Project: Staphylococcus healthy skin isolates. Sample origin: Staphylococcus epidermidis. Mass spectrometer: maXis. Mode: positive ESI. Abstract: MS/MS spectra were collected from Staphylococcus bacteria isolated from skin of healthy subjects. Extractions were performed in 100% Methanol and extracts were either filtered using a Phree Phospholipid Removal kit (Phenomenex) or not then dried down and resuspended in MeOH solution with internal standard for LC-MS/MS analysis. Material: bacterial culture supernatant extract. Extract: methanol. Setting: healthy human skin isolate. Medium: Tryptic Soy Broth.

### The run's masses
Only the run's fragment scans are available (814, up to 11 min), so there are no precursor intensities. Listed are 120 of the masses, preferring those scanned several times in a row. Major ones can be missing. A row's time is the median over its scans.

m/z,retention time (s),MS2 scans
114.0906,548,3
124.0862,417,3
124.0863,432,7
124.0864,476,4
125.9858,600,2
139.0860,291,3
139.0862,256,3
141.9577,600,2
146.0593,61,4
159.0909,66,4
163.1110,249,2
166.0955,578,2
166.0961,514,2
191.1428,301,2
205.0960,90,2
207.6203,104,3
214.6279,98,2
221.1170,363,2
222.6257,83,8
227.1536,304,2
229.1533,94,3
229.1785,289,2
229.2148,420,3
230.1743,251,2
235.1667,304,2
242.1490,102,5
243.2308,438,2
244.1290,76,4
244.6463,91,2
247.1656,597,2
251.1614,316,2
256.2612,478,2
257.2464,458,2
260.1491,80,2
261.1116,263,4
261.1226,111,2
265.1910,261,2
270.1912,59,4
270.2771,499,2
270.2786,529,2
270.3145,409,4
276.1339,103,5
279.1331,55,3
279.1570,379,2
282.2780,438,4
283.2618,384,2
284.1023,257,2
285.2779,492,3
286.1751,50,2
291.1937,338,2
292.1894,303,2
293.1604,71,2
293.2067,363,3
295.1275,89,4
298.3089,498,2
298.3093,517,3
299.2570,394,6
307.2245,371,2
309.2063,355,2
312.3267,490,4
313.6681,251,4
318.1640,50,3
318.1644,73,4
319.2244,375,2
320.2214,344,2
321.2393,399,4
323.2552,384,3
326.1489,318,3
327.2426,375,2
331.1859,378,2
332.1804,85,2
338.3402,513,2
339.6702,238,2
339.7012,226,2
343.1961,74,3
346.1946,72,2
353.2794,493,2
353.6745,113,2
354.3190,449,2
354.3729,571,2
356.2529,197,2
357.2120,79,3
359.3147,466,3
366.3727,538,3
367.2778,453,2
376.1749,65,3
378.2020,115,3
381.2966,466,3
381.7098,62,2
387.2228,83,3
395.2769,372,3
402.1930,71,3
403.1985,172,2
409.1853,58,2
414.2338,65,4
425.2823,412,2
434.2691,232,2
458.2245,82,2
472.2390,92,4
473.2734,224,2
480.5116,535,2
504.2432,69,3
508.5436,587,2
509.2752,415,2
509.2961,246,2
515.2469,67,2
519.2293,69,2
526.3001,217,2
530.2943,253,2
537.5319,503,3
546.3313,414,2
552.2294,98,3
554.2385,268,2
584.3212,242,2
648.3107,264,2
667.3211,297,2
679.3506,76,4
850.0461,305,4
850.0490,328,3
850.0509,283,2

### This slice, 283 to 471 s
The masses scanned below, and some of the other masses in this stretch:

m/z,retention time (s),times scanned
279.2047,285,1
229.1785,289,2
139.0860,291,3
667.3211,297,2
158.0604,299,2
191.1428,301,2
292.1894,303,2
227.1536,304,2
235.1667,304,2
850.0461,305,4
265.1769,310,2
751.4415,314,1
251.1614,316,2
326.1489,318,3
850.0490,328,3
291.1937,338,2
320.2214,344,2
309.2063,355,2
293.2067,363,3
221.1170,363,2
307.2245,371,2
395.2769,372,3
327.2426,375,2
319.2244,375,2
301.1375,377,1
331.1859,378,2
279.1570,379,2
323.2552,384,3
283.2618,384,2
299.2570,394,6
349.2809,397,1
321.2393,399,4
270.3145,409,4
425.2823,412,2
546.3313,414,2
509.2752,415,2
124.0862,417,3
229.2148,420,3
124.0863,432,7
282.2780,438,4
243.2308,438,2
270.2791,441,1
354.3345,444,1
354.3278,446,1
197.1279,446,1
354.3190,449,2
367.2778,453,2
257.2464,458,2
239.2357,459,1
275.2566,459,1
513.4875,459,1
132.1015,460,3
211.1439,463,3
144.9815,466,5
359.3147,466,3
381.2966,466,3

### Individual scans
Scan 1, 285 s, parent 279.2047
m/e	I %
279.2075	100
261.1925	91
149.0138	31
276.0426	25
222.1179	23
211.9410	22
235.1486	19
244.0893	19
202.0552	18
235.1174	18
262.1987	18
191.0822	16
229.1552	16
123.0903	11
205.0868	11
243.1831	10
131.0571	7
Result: Neutral losses: H2O to 261.1925, 2 H2O to 243.1831.

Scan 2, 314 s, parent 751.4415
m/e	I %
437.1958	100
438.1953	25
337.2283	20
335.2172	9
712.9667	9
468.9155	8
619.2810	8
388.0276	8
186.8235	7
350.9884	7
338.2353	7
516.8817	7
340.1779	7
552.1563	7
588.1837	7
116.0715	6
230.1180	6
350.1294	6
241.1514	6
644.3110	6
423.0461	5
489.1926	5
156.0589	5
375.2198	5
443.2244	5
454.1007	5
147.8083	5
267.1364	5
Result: Fragments with one fitting formula: 116.0715 C5H10NO2+.

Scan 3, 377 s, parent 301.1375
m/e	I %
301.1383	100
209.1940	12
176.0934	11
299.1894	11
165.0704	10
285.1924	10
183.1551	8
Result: Best ion formula, uncertain: C16H22NaO4+. A better scan would help confirm this.

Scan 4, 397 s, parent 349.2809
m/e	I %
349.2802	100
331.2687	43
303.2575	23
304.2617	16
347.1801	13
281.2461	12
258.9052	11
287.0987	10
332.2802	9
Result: Neutral losses: H2O to 331.2687, CH3NO to 304.2617.

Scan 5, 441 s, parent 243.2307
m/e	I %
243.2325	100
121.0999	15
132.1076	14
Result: Ion C15H31O2+, likely [M+H]+ of C15H30O2; structure open. A better scan would help confirm this. Estimated probability 0.71.
Candidates for C15H30O2 [M+H]+, with the chance of each:
  26% Methyl tetradecanoate, CCCCCCCCCCCCCC(=O)OC
  10% 8-methylnonyl pentanoate, CCCCC(=O)OCCCCCCCC(C)C
  6% Isoamyl decanoate, CCCCCCCCCC(=O)OCCC(C)C
  4% decyl pentanoate, CCCCCCCCCCOC(=O)CCCC
  3% Pentyl decanoate, CCCCCCCCCC(=O)OCCCCC
  51% other
Peak formulas, by exact mass:
  243.2325: precursor
  121.0999: C9H13+

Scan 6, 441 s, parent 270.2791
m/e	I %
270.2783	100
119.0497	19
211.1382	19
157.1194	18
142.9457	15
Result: Best ion formula, uncertain: C17H36NO+. A better scan would help confirm this.

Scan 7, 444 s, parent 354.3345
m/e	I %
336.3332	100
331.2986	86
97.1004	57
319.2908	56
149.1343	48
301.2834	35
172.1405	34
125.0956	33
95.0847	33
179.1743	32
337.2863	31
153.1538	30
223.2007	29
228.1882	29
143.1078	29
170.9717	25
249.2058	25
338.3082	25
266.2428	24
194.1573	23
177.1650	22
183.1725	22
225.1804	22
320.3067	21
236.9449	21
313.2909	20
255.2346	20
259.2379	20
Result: Ion formula C22H44NO2+; adduct and structure open. A better scan would help confirm this. Some main peaks are unassigned, so the spectrum may be mixed.

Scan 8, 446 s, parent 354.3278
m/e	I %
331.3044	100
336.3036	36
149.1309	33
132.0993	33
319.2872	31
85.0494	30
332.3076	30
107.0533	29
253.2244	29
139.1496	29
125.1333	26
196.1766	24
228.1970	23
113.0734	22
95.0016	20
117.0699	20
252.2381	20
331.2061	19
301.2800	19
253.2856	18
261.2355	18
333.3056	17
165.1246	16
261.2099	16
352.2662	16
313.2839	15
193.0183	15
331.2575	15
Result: Fragments with one fitting formula: 139.1496 C10H19+, 125.1333 C9H17+.

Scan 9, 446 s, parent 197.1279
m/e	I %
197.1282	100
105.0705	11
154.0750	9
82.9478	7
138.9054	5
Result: Best ion formula, uncertain: C10H17N2O2+. Estimated probability 0.52.
Peak formulas, by exact mass:
  197.1282: precursor
  105.0705: C8H9+

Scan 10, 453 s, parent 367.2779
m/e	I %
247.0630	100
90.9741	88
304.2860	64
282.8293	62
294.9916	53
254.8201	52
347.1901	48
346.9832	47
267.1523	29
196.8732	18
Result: Best ion formula, uncertain: C20H40NaO4+. Another ion of the same compound would help confirm this.

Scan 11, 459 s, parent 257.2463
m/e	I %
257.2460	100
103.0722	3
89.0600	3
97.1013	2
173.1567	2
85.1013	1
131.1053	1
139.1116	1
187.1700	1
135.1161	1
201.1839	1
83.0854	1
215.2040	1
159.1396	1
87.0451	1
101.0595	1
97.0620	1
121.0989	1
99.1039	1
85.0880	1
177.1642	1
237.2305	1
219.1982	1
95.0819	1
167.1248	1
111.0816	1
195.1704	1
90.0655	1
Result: Ion C16H33O2+, likely [M+H]+ of C16H32O2; structure open. Estimated probability 0.90.
Candidates for C16H32O2 [M+H]+, with the chance of each:
  25% Methyl pentadecanoate, CCCCCCCCCCCCCCC(=O)OC
  7% Palmitic acid, CCCCCCCCCCCCCCCC(=O)O
  3% Ethyl myristate, CCCCCCCCCCCCCC(=O)OCC
  65% other
Peak formulas, by exact mass:
  257.2460: precursor
  201.1839: C12H25O2+
  187.1700: C11H23O2+
  177.1642: C13H21+
  159.1396: C9H19O2+
  139.1116: C9H15O+
  135.1161: C10H15+
  131.1053: C7H15O2+
  111.0816: C7H11O+
  101.0595: C5H9O2+
  97.1013: C7H13+
  87.0451: C4H7O2+
  85.1013: C6H13+
  83.0854: C6H11+

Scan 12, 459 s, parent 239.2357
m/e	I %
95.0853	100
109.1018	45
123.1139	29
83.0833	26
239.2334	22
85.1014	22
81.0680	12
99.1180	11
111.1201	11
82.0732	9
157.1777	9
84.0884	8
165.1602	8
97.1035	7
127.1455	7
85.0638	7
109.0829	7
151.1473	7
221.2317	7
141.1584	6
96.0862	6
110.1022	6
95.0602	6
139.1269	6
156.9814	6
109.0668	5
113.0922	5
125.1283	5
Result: Ion C16H31O+, likely [M+H]+ of C16H30O; structure open. Estimated probability 0.82.
Peak formulas, by exact mass:
  151.1473: C11H19+
  109.1018: C8H13+
  99.1180: C7H15+
  95.0853: C7H11+
  85.1014: C6H13+
  85.0638: C5H9O+
  81.0680: C6H9+

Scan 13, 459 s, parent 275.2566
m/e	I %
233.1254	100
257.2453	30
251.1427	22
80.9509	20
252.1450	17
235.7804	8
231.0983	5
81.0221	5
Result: Best ion formula, uncertain: C16H35O3+. Another ion of the same compound would help confirm this. Some main peaks are unassigned, so the spectrum may be mixed.

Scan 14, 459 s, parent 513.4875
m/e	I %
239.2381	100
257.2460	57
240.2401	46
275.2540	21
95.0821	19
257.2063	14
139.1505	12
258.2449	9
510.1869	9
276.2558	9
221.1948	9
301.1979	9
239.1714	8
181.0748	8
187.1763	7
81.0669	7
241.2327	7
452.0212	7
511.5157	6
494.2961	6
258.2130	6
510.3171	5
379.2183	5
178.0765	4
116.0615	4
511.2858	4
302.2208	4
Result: Elutes with scan 11, and together they fit one molecule, C16H32O2, as [M+H]+ there and [2M+H]+ here. So this ion is probably C32H65O4+.
Peak formulas, by exact mass:
  257.2460: C16H33O2+
  239.2381: C16H31O+

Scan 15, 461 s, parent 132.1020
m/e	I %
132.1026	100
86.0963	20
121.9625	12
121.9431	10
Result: Ion C6H14NO2+, likely [M+H]+ of C6H13NO2; structure open.

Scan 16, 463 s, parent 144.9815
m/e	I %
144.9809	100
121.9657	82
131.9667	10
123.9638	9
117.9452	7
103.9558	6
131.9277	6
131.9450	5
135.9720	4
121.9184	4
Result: Likely inorganic or metal-containing ion. Estimated probability 0.80.

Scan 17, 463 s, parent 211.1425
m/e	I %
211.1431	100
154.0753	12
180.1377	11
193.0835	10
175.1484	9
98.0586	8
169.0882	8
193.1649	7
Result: Best ion formula, uncertain: C11H19N2O2+. A better scan would help confirm this.

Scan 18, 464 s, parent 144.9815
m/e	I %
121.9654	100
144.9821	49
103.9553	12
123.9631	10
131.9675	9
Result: Likely inorganic or metal-containing ion. Estimated probability 0.80.

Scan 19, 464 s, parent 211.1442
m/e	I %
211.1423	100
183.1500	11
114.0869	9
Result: Tentatively Cyclo(proline-leucine), CC(C)CC1NC(=O)C2CCCN2C1=O or a related isomer (C11H18N2O2, [M+H]+). A better scan would help confirm this. Estimated probability 0.56.
Peak formulas, by exact mass:
  211.1423: precursor
  183.1500: C10H19N2O+

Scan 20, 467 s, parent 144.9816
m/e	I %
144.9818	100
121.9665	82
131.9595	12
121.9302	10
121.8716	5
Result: Likely inorganic or metal-containing ion. Estimated probability 0.80.

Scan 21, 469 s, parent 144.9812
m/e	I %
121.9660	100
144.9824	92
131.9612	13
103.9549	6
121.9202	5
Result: Likely inorganic or metal-containing ion. Estimated probability 0.80.

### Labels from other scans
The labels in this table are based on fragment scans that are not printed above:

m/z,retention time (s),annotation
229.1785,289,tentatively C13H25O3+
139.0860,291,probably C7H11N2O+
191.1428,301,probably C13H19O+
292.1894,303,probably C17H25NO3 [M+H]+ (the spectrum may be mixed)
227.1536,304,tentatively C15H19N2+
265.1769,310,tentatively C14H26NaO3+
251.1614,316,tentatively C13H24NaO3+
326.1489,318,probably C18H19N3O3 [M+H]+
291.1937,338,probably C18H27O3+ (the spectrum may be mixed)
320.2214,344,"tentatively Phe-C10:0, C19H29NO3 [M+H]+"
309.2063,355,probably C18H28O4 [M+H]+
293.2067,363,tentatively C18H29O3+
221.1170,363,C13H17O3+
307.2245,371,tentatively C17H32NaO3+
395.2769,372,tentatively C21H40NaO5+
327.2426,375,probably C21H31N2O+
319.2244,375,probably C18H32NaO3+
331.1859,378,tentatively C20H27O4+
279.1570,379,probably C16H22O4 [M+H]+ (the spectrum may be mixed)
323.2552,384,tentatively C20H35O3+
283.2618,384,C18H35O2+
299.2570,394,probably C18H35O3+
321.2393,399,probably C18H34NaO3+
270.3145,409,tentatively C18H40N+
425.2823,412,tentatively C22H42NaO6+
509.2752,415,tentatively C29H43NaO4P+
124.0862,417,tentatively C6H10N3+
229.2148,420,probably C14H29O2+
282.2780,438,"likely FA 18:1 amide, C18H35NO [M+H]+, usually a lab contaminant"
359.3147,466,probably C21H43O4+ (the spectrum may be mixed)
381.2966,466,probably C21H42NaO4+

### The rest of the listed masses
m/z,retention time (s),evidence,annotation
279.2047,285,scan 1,unknown
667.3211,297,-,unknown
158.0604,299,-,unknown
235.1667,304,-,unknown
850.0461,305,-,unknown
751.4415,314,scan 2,unknown
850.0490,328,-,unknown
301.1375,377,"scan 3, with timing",probably [M+Na]+ of the molecule that gives 279.1570 (C16H22O4)
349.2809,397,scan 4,unknown
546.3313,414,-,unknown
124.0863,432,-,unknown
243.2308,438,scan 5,probably C15H30O2 [M+H]+
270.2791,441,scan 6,tentatively C17H36NO+
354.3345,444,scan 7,probably C22H44NO2+ (the spectrum may be mixed)
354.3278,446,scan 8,unknown
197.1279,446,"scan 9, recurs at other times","tentatively C10H17N2O2+ (perhaps background, or a peak's tail)"
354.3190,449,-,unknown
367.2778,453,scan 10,tentatively C20H40NaO4+
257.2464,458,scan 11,probably C16H32O2 [M+H]+
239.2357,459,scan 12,probably C16H30O [M+H]+
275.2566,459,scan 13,tentatively C16H35O3+ (the spectrum may be mixed)
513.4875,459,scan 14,probably C32H65O4+
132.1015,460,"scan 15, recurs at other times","probably C6H13NO2 [M+H]+ (perhaps background, or a peak's tail)"
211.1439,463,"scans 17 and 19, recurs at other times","tentatively Cyclo(proline-leucine) or an isomer, C11H18N2O2 [M+H]+ (perhaps background, or a peak's tail)"
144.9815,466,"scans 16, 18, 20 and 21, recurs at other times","probably an inorganic or metal-containing ion (perhaps background, or a peak's tail)"

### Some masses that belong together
- At 379 s, 2 masses probably come from one molecule, C16H22O4: 279.1570 [M+H]+ and 301.1375 [M+Na]+.